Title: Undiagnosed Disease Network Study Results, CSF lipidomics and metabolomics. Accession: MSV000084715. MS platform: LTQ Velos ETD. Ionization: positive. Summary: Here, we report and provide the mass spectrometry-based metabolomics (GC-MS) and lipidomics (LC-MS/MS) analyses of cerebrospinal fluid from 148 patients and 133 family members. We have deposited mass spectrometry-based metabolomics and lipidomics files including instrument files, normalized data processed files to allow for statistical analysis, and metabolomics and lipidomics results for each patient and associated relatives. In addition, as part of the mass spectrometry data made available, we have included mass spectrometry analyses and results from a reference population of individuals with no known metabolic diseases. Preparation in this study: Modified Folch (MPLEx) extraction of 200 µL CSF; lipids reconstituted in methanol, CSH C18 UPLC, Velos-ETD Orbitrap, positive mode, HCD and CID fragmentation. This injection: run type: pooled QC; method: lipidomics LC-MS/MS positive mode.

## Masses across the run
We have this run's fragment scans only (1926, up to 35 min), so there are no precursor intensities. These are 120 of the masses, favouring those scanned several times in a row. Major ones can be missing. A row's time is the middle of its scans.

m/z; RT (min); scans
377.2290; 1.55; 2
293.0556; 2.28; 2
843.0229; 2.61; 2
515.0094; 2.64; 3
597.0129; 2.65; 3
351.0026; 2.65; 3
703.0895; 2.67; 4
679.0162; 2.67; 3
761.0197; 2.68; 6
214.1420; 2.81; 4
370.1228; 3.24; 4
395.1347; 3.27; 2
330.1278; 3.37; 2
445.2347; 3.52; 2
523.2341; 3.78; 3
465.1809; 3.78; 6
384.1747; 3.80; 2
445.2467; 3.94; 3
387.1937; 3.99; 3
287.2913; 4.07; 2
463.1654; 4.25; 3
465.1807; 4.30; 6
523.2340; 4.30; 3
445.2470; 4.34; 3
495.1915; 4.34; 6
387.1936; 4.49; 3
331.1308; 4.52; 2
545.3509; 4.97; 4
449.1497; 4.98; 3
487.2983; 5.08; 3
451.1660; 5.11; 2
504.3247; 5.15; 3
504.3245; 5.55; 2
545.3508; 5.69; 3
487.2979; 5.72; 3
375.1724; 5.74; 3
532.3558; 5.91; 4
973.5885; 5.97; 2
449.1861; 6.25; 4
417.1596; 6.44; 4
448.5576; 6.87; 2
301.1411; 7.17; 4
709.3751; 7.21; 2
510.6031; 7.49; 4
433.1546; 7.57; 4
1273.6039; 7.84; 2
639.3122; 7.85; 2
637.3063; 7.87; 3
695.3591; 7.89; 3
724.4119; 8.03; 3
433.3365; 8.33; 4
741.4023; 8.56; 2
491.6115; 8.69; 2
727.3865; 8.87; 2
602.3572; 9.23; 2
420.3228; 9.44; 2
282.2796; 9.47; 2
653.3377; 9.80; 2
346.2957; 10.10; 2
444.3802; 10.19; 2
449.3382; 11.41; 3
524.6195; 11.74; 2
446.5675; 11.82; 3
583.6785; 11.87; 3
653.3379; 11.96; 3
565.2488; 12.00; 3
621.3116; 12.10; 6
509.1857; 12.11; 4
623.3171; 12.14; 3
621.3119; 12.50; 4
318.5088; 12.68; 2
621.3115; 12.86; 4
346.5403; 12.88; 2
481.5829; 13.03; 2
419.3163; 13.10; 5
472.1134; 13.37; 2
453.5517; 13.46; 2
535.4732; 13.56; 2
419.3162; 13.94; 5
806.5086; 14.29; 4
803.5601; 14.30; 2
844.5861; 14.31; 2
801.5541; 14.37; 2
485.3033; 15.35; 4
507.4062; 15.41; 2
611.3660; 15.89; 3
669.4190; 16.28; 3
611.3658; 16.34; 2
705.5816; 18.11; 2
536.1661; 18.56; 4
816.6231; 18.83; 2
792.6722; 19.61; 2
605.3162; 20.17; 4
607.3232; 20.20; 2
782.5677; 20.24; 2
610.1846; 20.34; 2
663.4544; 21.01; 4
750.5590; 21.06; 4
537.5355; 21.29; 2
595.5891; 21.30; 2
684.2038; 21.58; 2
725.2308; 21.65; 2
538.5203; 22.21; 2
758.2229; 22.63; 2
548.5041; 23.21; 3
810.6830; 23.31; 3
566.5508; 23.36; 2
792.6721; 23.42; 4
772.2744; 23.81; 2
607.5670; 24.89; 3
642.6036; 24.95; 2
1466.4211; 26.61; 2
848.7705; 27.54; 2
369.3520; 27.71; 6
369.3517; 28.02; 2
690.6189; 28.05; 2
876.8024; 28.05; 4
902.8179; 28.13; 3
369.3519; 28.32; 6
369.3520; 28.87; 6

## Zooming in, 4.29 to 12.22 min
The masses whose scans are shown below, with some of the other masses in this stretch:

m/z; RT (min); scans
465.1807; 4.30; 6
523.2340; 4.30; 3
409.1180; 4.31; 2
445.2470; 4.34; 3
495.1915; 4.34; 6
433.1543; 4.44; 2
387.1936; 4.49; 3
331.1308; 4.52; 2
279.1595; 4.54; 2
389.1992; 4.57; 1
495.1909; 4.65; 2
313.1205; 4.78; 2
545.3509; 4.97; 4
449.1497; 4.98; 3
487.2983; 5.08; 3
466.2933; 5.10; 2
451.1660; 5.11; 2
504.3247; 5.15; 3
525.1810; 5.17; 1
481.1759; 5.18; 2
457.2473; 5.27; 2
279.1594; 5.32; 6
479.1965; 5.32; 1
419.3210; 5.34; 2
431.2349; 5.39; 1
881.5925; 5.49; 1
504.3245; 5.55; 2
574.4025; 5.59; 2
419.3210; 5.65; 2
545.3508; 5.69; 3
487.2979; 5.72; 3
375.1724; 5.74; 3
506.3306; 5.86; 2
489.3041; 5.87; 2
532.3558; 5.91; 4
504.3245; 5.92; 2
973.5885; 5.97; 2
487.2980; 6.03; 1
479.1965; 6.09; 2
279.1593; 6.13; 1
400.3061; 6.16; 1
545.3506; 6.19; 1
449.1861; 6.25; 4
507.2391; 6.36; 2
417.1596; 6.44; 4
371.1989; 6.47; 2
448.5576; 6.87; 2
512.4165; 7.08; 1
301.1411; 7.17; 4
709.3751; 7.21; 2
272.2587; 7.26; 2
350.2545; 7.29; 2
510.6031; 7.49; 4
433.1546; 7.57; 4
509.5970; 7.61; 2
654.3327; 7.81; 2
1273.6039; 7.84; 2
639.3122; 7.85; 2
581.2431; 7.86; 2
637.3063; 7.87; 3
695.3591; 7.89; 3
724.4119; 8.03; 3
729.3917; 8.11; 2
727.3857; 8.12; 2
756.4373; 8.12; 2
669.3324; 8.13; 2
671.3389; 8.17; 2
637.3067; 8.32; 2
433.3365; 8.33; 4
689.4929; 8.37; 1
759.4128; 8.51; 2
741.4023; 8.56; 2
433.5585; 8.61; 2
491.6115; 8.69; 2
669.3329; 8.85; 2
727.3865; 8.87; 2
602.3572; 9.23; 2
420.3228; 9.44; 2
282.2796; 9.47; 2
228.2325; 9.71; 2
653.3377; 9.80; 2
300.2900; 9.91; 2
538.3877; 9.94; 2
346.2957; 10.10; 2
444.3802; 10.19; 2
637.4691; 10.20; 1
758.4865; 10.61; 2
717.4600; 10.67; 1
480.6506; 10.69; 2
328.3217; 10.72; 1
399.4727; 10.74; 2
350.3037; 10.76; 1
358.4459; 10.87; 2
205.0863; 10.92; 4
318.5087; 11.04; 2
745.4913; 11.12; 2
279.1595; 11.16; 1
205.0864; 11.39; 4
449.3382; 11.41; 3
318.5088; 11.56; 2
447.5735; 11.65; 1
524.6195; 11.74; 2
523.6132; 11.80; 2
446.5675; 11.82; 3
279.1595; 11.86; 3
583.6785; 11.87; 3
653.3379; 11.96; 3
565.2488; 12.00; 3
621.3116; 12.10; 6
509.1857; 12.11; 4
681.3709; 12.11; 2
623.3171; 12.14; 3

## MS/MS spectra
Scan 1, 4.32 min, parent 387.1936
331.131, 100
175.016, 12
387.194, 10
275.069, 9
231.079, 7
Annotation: Ranked ion formulas (unconfirmed): C19H32O6P+ 0.58; C24H28NaO3+ 0.09. If C19H32O6P+: assigned ions: 331.131 C15H24O6P+, 275.069 C11H16O6P+, 231.079 C10H16O4P+, 175.016 C6H8O4P+. Losses from the precursor: C4H8 to 331.131.

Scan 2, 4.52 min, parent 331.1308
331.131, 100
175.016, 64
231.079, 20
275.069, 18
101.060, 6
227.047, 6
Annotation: Best ion formula, uncertain: C15H24O6P+. (p = 0.50).
Candidates for C15H23O6P [M+H]+, with the chance of each: 15% CCCCOP(=O)(OCC1(CO)COC1)Oc1ccccc1 (in silico); 85% not listed
Assigned peaks: m/z 101.060 C5H9O2+; m/z 175.016 C6H8O4P+ (loss of C9H16O2); m/z 227.047 C10H12O4P+ (loss of C5H12O2); m/z 231.079 C10H16O4P+ (loss of C5H8O2); m/z 275.069 C11H16O6P+ (loss of C4H8); m/z 331.131 precursor

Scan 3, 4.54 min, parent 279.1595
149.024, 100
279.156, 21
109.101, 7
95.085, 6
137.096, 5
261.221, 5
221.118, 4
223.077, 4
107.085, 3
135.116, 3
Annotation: C16H23O4+; most likely C16H22O4 as [M+H]+. No structure assigned. (p = 0.94).
Assigned peaks: m/z 95.085 C7H11+ (loss of C9H12O4); m/z 109.101 C8H13+ (loss of C8H10O4); m/z 137.096 C9H13O+ (loss of C7H10O3); m/z 149.024 C8H5O3+ (loss of C8H18O); m/z 221.118 C13H17O3+ (loss of C3H6O)

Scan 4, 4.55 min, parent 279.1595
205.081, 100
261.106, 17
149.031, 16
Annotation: The ion is C16H23O4+. A better scan would help confirm this. Some main peaks are unassigned, so the spectrum may be mixed.

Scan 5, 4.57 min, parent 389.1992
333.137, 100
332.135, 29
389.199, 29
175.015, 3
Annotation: Ranked ion formulas (unconfirmed): C22H30ClN2O2+ 0.12. Losses from the precursor: C4H8 to 333.137.

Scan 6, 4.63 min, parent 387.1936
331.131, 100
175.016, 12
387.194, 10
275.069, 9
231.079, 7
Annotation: Ranked ion formulas (unconfirmed): C19H32O6P+ 0.58; C24H28NaO3+ 0.09. If C19H32O6P+: assigned product ions: 331.131 C15H24O6P+, 275.069 C11H16O6P+, 231.079 C10H16O4P+, 175.016 C6H8O4P+. Losses from the precursor: C4H8 to 331.131.

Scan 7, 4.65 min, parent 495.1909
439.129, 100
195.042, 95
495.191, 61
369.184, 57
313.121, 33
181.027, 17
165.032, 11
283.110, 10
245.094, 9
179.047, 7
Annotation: Ranked ion formulas (unconfirmed): C21H37O9P2+ 0.82. The first would be C21H36O9P2 as [M+H]+. If C21H37O9P2+: peaks explained: 439.129 C17H29O9P2+, 369.184 C19H30O5P+, 313.121 C15H22O5P+, 283.110 C14H20O4P+, 245.094 C11H18O4P+, 195.042 C6H12O5P+, 181.027 C5H10O5P+, 179.047 C6H12O4P+, 165.032 C5H10O4P+. Losses from the precursor: C4H8 to 439.129.

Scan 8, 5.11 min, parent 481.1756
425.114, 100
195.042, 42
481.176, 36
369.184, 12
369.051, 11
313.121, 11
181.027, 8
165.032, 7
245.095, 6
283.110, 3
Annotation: Ranked ion formulas (unconfirmed): C20H35O9P2+ 0.44; C25H31NaO6P+ 0.21. Losses from the precursor: C4H8 to 425.114.

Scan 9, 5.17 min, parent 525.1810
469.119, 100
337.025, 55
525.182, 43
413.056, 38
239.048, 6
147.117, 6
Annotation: Best ion formula, uncertain: C25H35O8P2+. (p = 0.67).
Candidates for C25H34O8P2 [M+H]+, with the chance of each: 13% CC(C)(C)c1ccc(OP2(=O)OCC3(COP(=O)(Oc4ccccc4)OC3)CO2)c(C(C)(C)C)c1 (in silico); 87% not listed
Assigned peaks: m/z 147.117 C11H15+; m/z 239.048 C11H12O4P+; m/z 337.025 C11H15O8P2+ (loss of C14H20); m/z 413.056 C17H19O8P2+ (loss of C8H16); m/z 469.119 C21H27O8P2+ (loss of C4H8); m/z 525.182 precursor

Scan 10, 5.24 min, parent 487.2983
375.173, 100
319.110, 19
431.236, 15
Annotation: [M+H]+ of C29H43O4P; best candidate, uncertain: CC(C)(C)c1cc2c(c(C(C)(C)C)c1)OP(=O)(O)Oc1c(cc(C(C)(C)C)cc1C(C)(C)C)C2. (p = 0.54).
Candidates for C29H43O4P [M+H]+, with the chance of each: 54% CC(C)(C)c1cc2c(c(C(C)(C)C)c1)OP(=O)(O)Oc1c(cc(C(C)(C)C)cc1C(C)(C)C)C2; 4% CC(C)(C)c1ccc2c(C(C)(C)C)c1Cc1c(C(C)(C)C)ccc(c1C(C)(C)C)OP(=O)(O)O2; 4% COP1(=O)Oc2c(cc(C(C)(C)C)cc2C(C)(C)C)-c2cc(C(C)(C)C)cc(C(C)(C)C)c2O1; 4% CC(C)(C)c1cc2c(c(C(C)(C)C)c1)Cc1c(cc(C(C)(C)C)cc1C(C)(C)C)OP(=O)(O)O2; 34% not listed
Assigned peaks: m/z 319.110 C17H20O4P+ (loss of C12H24); m/z 375.173 C21H28O4P+ (loss of C8H16); m/z 431.236 C25H36O4P+ (loss of C4H8)

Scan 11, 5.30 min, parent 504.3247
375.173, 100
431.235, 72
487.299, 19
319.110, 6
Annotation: Elutes with scan 10, and together they fit one molecule, C29H43O4P, as [M+H]+ there and [M+NH4]+ here. That would make the ion C29H47NO4P+.
Candidates for C29H43O4P [M+NH4]+, with the chance of each: 47% CC(C)(C)c1cc2c(c(C(C)(C)C)c1)OP(=O)(O)Oc1c(cc(C(C)(C)C)cc1C(C)(C)C)C2; 53% not listed
Assigned peaks: m/z 319.110 C17H20O4P+ (loss of C12H27N); m/z 375.173 C21H28O4P+ (loss of C8H19N); m/z 431.235 C25H36O4P+ (loss of C4H11N); m/z 487.299 C29H44O4P+ (loss of NH3)

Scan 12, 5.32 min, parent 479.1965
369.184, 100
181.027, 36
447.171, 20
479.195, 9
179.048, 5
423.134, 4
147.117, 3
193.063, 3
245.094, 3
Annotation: Ranked ion formulas (unconfirmed): C21H37O8P2+ 0.25. Losses from the precursor: CH4O to 447.171.

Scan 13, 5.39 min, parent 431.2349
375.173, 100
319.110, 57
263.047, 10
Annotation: Ranked ion formulas (unconfirmed): C25H36O4P+ 0.38. Losses from the precursor: C4H8 to 375.173.

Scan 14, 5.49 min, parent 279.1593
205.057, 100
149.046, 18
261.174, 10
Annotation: The ion is C16H23O4+. A better scan would help confirm this. Some main peaks are unassigned, so the spectrum may be mixed.

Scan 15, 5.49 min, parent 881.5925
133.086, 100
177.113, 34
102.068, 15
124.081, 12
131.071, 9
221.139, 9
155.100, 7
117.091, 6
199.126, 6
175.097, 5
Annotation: By mass alone: 133.086 C6H13O3+, 131.071 C6H11O3+, 117.091 C6H13O2+. Possible markers: 133.086 (polyethylene glycol unit).

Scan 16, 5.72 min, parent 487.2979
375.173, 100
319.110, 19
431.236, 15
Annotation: [M+H]+ of C29H43O4P; best candidate, uncertain: CC(C)(C)c1cc2c(c(C(C)(C)C)c1)OP(=O)(O)Oc1c(cc(C(C)(C)C)cc1C(C)(C)C)C2. (p = 0.54).
Candidates for C29H43O4P [M+H]+, with the chance of each: 54% CC(C)(C)c1cc2c(c(C(C)(C)C)c1)OP(=O)(O)Oc1c(cc(C(C)(C)C)cc1C(C)(C)C)C2; 4% CC(C)(C)c1ccc2c(C(C)(C)C)c1Cc1c(C(C)(C)C)ccc(c1C(C)(C)C)OP(=O)(O)O2; 4% COP1(=O)Oc2c(cc(C(C)(C)C)cc2C(C)(C)C)-c2cc(C(C)(C)C)cc(C(C)(C)C)c2O1; 4% CC(C)(C)c1cc2c(c(C(C)(C)C)c1)Cc1c(cc(C(C)(C)C)cc1C(C)(C)C)OP(=O)(O)O2; 34% not listed
Assigned peaks: m/z 319.110 C17H20O4P+ (loss of C12H24); m/z 375.173 C21H28O4P+ (loss of C8H16); m/z 431.236 C25H36O4P+ (loss of C4H8)

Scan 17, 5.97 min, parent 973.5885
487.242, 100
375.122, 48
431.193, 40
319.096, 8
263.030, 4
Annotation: Best ion formula, uncertain: C58H87O8P2+. A better scan would help confirm this. (p = 0.82)

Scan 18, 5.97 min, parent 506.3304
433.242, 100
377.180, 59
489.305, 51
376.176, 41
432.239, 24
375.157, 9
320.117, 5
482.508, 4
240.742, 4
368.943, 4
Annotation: Best ion formula, uncertain: C29H47NO4P+. The selected precursor is its M+2 isotope peak.

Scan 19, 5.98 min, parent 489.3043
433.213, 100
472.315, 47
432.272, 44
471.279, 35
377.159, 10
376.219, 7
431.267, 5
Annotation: Best ion formula, uncertain: C29H44O4P+. The selected precursor is its M+2 isotope peak.

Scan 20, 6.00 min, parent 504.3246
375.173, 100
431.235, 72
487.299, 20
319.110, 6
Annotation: Best ion formula, uncertain: C29H47NO4P+. (p = 0.59).
Candidates for C29H43O4P [M+NH4]+, with the chance of each: 47% CC(C)(C)c1cc2c(c(C(C)(C)C)c1)OP(=O)(O)Oc1c(cc(C(C)(C)C)cc1C(C)(C)C)C2; 53% not listed
Assigned peaks: m/z 319.110 C17H20O4P+ (loss of C12H27N); m/z 375.173 C21H28O4P+ (loss of C8H19N); m/z 431.235 C25H36O4P+ (loss of C4H11N); m/z 487.299 C29H44O4P+ (loss of NH3)

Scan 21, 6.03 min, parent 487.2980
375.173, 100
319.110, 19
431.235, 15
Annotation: [M+H]+ of C29H43O4P; best candidate, uncertain: CC(C)(C)c1cc2c(c(C(C)(C)C)c1)OP(=O)(O)Oc1c(cc(C(C)(C)C)cc1C(C)(C)C)C2. (p = 0.54). Likely class: Organic phosphoric acids and derivatives.
Candidates for C29H43O4P [M+H]+, with the chance of each: 54% CC(C)(C)c1cc2c(c(C(C)(C)C)c1)OP(=O)(O)Oc1c(cc(C(C)(C)C)cc1C(C)(C)C)C2; 4% CC(C)(C)c1ccc2c(C(C)(C)C)c1Cc1c(C(C)(C)C)ccc(c1C(C)(C)C)OP(=O)(O)O2; 4% COP1(=O)Oc2c(cc(C(C)(C)C)cc2C(C)(C)C)-c2cc(C(C)(C)C)cc(C(C)(C)C)c2O1; 4% CC(C)(C)c1cc2c(c(C(C)(C)C)c1)Cc1c(cc(C(C)(C)C)cc1C(C)(C)C)OP(=O)(O)O2; 34% not listed
Assigned peaks: m/z 319.110 C17H20O4P+ (loss of C12H24); m/z 375.173 C21H28O4P+ (loss of C8H16); m/z 431.235 C25H36O4P+ (loss of C4H8)

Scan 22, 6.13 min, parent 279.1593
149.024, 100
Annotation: Tentatively Dibutyl phthalate, CCCCOC(=O)c1ccccc1C(=O)OCCCC or a related isomer (C16H22O4, [M+H]+). (p = 0.52).
Assigned peaks: m/z 149.024 C8H5O3+ (loss of C8H18O)

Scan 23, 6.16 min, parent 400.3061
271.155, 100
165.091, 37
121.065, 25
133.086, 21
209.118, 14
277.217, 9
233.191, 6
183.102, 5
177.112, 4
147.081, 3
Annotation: [M+NH4]+ of C22H38O5; best candidate, uncertain: Triton X-45(n=4), CC(C)(C)CC(C)(C)c1ccc(OCCOCCOCCOCCO)cc1. (p = 0.64).
Candidates for C22H38O5 [M+NH4]+, with the chance of each: 64% Triton X-45(n=4), CC(C)(C)CC(C)(C)c1ccc(OCCOCCOCCOCCO)cc1; 4% CCCCCC(C)(C)c1ccc(OCCOCCOCCOCCO)cc1; 32% not listed
Assigned peaks: m/z 121.065 C8H9O+; m/z 165.091 C10H13O2+; m/z 183.102 C10H15O3+; m/z 209.118 C12H17O3+; m/z 271.155 C14H23O5+ (loss of C8H19N)

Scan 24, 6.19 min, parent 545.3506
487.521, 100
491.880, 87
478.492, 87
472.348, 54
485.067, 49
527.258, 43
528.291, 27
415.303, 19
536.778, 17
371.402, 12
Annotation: Best ion formula, uncertain: C31H50N2O4P+. Another ion of the same compound would help confirm this. Some main peaks are unassigned, so the spectrum may be mixed.

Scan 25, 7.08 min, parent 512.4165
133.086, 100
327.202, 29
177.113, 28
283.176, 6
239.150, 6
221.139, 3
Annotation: C26H58NO8+; most likely C26H54O8 as [M+NH4]+. No structure assigned. (p = 0.96). Likely class: Organooxygen compounds.
Candidates for C26H54O8 [M+NH4]+, with the chance of each: 38% Dodecylheptaglycol, CCCCCCCCCCCCOCCOCCOCCOCCOCCOCCOCCO; 4% CCCCCCCCCCC(C)OCCOCCOCCOCCOCCOCCOCCO (in silico); 4% CCCCCCCC(CCCC)OCCOCCOCCOCCOCCOCCOCCO; 54% not listed
Assigned peaks: m/z 133.086 C6H13O3+; m/z 177.113 C8H17O4+; m/z 239.150 C10H23O6+; m/z 283.176 C12H27O7+; m/z 327.202 C14H31O8+ (loss of C12H27N)

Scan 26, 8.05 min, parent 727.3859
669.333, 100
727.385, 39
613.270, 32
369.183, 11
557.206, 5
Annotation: Formula C38H47FN10O4 ([M+H]+), rings plus double bonds: 20. No structure assigned.
Assigned peaks: m/z 557.206 C28H26FN8O4+ (loss of C10H22N2); m/z 613.270 C32H34FN8O4+ (loss of C6H14N2); m/z 669.333 C36H42FN8O4+ (loss of C2H6N2); m/z 727.385 precursor

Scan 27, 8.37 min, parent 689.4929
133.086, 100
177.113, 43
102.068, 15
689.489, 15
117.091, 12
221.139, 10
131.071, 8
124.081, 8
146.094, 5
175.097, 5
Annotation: By mass alone: 133.086 C6H13O3+, 131.071 C6H11O3+, 117.091 C6H13O2+. Possible markers: 133.086 (polyethylene glycol unit).

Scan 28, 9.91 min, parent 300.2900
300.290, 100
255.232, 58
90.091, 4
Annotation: The ion is C18H38NO2+. (p = 1.00).
Assigned peaks: m/z 90.091 C4H12NO+; m/z 255.232 C16H31O2+ (loss of C2H7N); m/z 300.290 precursor

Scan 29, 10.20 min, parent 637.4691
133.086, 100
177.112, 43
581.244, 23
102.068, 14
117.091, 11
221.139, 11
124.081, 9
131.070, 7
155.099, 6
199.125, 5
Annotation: Ranked ion formulas (unconfirmed): C37H65O8+ 0.43. By mass alone: 133.086 C6H13O3+, 131.070 C6H11O3+, 117.091 C6H13O2+. Possible markers: 133.086 (polyethylene glycol unit).

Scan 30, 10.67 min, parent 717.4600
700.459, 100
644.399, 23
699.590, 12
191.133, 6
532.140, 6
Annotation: Likely Antioxidant TH-1790, Cc1cc(C(C)(C)C)c(O)c(C)c1Cn1c(=O)n(Cc2c(C)cc(C(C)(C)C)c(O)c2C)c(=O)n(Cc2c(C)cc(C(C)(C)C)c(O)c2C)c1=O (C42H57N3O6, [M+NH4]+). A better scan would help confirm this. (p = 0.76).
Candidates for C42H57N3O6 [M+NH4]+, with the chance of each: 76% Antioxidant TH-1790, Cc1cc(C(C)(C)C)c(O)c(C)c1Cn1c(=O)n(Cc2c(C)cc(C(C)(C)C)c(O)c2C)c(=O)n(Cc2c(C)cc(C(C)(C)C)c(O)c2C)c1=O; 24% not listed
Assigned peaks: m/z 700.459 C42H60N4O5+•

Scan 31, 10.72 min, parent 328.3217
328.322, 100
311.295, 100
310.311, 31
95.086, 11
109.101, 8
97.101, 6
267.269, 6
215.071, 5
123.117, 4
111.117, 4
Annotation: [M+H]+ of C20H41NO2; probably NAE 18:0, CCCCCCCCCCCCCCCCCC(=O)NCCO or a near isomer. (p = 0.70). Likely class: Organonitrogen compounds.
Assigned peaks: m/z 95.086 C7H11+; m/z 97.101 C7H13+; m/z 109.101 C8H13+; m/z 123.117 C9H15+; m/z 267.269 C18H35O+ (loss of C2H7NO); m/z 310.311 C20H40NO+ (loss of H2O); m/z 311.295 C20H39O2+ (loss of NH3); m/z 328.322 precursor

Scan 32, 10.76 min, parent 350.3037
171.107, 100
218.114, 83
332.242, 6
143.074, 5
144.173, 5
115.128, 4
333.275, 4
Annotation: Comes out with scan 31, and the two masses fit one molecule, C20H41NO2, as [M+H]+ there and [M+Na]+ here. So this ion is probably C20H41NNaO2+.

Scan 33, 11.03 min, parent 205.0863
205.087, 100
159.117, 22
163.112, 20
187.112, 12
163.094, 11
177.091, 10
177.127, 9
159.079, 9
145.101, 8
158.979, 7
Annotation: Best ion formula, uncertain: C12H13O3+. A better scan would help confirm this.

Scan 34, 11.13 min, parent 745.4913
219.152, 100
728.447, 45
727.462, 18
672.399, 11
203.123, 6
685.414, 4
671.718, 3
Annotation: Best ion formula, uncertain: C44H65N4O6+. Another ion of the same compound would help confirm this.

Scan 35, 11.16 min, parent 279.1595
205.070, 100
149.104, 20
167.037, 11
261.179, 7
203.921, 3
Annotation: The ion is C16H23O4+. A better scan would help confirm this. Some main peaks are unassigned, so the spectrum may be mixed.

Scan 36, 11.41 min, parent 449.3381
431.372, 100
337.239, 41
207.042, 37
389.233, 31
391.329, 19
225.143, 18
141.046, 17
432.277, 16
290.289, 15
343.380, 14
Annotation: The ion is C26H45N2O4+. A better scan would help confirm this.

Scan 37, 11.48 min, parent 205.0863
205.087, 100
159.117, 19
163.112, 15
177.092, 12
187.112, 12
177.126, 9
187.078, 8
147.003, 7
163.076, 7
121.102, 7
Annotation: Best ion formula, uncertain: C12H13O3+. A better scan would help confirm this.

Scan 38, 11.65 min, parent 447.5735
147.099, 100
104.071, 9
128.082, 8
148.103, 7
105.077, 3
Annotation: By mass alone: 128.082 C5H10N3O+, 104.071 C4H10NO2+.

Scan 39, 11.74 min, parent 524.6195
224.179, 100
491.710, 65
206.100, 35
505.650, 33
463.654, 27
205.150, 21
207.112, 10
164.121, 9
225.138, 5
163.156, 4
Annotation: Reads as inorganic or metal-containing ion. A better scan would help confirm this. (p = 0.78)

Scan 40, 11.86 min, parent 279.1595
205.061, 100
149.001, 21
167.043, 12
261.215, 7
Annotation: The ion is C16H23O4+. A better scan would help confirm this. Some main peaks are unassigned, so the spectrum may be mixed.

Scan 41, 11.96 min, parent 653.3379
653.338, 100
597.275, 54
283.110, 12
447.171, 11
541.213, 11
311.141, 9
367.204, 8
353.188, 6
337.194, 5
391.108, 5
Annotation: Ranked ion formulas (unconfirmed): C34H55O8P2+ 0.23. Losses from the precursor: C4H8 to 597.275.

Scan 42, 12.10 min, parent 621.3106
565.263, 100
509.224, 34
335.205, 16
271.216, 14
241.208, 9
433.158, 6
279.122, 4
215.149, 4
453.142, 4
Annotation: The ion is C33H51O7P2+. A better scan would help confirm this.

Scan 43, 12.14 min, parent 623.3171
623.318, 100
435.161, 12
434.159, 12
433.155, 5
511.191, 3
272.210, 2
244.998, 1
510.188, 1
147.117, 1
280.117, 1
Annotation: Best ion formula, uncertain: C33H51O7P2+. The selected precursor is its M+2 isotope peak.

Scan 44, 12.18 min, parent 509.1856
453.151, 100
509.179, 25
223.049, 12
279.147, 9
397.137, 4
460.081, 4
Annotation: Ranked ion formulas (unconfirmed): C26H29N4O5S+ 0.10.

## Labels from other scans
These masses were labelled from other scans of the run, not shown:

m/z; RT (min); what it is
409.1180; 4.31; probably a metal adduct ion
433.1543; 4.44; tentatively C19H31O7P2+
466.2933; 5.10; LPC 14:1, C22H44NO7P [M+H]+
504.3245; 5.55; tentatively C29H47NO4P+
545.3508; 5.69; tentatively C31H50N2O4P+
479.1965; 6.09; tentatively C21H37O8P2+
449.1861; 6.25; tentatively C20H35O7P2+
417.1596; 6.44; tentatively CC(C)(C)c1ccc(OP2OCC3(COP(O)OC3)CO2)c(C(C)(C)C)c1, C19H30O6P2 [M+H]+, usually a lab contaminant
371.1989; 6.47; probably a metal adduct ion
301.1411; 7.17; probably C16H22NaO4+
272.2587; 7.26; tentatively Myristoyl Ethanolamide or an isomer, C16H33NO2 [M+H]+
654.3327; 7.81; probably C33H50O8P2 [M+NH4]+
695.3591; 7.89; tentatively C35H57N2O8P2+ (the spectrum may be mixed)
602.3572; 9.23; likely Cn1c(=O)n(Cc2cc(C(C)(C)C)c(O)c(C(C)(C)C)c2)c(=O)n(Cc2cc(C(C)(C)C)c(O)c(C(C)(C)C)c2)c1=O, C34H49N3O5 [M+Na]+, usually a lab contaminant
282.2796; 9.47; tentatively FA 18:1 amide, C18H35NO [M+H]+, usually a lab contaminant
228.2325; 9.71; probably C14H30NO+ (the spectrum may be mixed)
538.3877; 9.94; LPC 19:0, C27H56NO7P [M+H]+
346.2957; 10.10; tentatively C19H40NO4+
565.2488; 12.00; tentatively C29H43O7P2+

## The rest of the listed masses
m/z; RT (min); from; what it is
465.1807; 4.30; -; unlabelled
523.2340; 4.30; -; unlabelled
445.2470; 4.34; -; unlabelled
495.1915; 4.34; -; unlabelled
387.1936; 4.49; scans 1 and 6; unlabelled
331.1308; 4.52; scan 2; tentatively C15H24O6P+
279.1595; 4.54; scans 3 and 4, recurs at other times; probably C16H22O4 [M+H]+ (perhaps background, or a peak's tail)
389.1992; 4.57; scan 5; unlabelled
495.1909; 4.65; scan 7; unlabelled
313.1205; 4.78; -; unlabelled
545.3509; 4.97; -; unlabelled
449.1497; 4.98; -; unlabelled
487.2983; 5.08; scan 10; tentatively CC(C)(C)c1cc2c(c(C(C)(C)C)c1)OP(=O)(O)Oc1c(cc(C(C)(C)C)cc1C(C)(C)C)C2, C29H43O4P [M+H]+, usually a lab contaminant
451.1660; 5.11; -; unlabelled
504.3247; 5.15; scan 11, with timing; probably [M+NH4]+ of the molecule that gives 487.2983 (C29H43O4P), usually a lab contaminant
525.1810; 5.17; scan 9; tentatively C25H35O8P2+
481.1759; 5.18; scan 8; unlabelled
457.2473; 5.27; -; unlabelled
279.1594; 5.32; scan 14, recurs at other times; probably C16H23O4+ (the spectrum may be mixed) (perhaps background, or a peak's tail)
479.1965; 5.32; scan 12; unlabelled
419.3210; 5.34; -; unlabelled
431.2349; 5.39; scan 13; unlabelled
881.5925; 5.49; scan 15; unlabelled
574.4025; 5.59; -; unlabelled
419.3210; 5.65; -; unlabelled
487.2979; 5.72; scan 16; tentatively CC(C)(C)c1cc2c(c(C(C)(C)C)c1)OP(=O)(O)Oc1c(cc(C(C)(C)C)cc1C(C)(C)C)C2, C29H43O4P [M+H]+, usually a lab contaminant
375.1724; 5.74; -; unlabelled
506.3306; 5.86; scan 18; perhaps an isotope peak of C29H47NO4P+
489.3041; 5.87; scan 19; perhaps an isotope peak of C29H44O4P+
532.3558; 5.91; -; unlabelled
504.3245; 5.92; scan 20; tentatively C29H47NO4P+
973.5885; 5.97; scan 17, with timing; probably [2M+H]+ of the molecule that gives 487.2980 (C29H43O4P), usually a lab contaminant
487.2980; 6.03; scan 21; tentatively CC(C)(C)c1cc2c(c(C(C)(C)C)c1)OP(=O)(O)Oc1c(cc(C(C)(C)C)cc1C(C)(C)C)C2, C29H43O4P [M+H]+, usually a lab contaminant
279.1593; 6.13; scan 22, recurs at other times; tentatively Dibutyl phthalate or an isomer, C16H22O4 [M+H]+, usually a lab contaminant (perhaps background, or a peak's tail)
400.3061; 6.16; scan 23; tentatively Triton X-45(n=4), C22H38O5 [M+NH4]+, usually a lab contaminant
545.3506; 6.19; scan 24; tentatively C31H50N2O4P+ (the spectrum may be mixed)
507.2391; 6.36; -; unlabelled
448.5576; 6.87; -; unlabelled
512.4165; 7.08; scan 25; probably C26H54O8 [M+NH4]+
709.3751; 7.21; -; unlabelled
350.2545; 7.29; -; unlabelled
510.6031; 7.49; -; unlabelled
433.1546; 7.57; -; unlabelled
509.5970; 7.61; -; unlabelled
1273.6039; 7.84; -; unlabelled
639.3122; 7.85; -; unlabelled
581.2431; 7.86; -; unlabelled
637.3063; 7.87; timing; probably [M+H]+ of the molecule that gives 654.3327 (C33H50O8P2)
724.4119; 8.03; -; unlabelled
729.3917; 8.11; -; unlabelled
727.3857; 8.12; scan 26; probably C38H47FN10O4 [M+H]+
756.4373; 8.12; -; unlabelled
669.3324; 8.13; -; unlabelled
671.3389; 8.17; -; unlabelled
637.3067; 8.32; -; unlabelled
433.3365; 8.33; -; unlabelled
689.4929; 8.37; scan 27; unlabelled
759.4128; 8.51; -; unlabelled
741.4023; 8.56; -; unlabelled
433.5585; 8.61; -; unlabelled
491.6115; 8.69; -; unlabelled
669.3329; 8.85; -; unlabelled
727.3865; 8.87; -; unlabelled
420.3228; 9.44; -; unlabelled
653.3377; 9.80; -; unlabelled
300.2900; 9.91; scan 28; C18H38NO2+
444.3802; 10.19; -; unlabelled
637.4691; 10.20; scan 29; unlabelled
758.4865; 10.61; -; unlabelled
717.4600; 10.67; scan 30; likely Antioxidant TH-1790, C42H57N3O6 [M+NH4]+, usually a lab contaminant
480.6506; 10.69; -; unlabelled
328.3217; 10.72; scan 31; likely NAE 18:0 or an isomer, C20H41NO2 [M+H]+
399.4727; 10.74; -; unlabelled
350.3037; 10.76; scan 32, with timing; probably [M+Na]+ of the molecule that gives 328.3217 (likely NAE 18:0 or an isomer)
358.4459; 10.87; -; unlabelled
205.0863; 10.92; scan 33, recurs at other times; tentatively C12H13O3+ (perhaps background, or a peak's tail)
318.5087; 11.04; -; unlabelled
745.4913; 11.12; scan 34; tentatively C44H65N4O6+
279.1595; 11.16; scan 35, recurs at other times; probably C16H23O4+ (the spectrum may be mixed) (perhaps background, or a peak's tail)
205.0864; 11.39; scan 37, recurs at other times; tentatively C12H13O3+ (perhaps background, or a peak's tail)
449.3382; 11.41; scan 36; probably C26H45N2O4+
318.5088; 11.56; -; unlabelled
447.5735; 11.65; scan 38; unlabelled
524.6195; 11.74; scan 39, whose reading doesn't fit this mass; unlabelled
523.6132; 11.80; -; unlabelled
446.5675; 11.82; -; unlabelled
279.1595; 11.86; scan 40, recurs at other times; probably C16H23O4+ (the spectrum may be mixed) (perhaps background, or a peak's tail)
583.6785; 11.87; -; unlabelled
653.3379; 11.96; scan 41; unlabelled
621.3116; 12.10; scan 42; probably C33H51O7P2+
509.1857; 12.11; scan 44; unlabelled
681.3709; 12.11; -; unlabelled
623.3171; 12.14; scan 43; perhaps an isotope peak of C33H51O7P2+

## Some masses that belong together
- At 5.08 min, 2 masses probably come from one molecule, tentatively CC(C)(C)c1cc2c(c(C(C)(C)C)c1)OP(=O)(O)Oc1c(cc(C(C)(C)C)cc1C(C)(C)C)C2 (C29H43O4P), usually a lab contaminant: 487.2983 [M+H]+ and 504.3247 [M+NH4]+.
- At 6.03 min, 2 masses probably come from one molecule, tentatively CC(C)(C)c1cc2c(c(C(C)(C)C)c1)OP(=O)(O)Oc1c(cc(C(C)(C)C)cc1C(C)(C)C)C2 (C29H43O4P), usually a lab contaminant: 487.2980 [M+H]+ and 973.5885 [2M+H]+.
- At 7.81 min, 2 masses probably come from one molecule, C33H50O8P2: 654.3327 [M+NH4]+ and 637.3063 [M+H]+.
- At 10.72 min, 2 masses probably come from one molecule, likely NAE 18:0 or an isomer (C20H41NO2): 328.3217 [M+H]+ and 350.3037 [M+Na]+.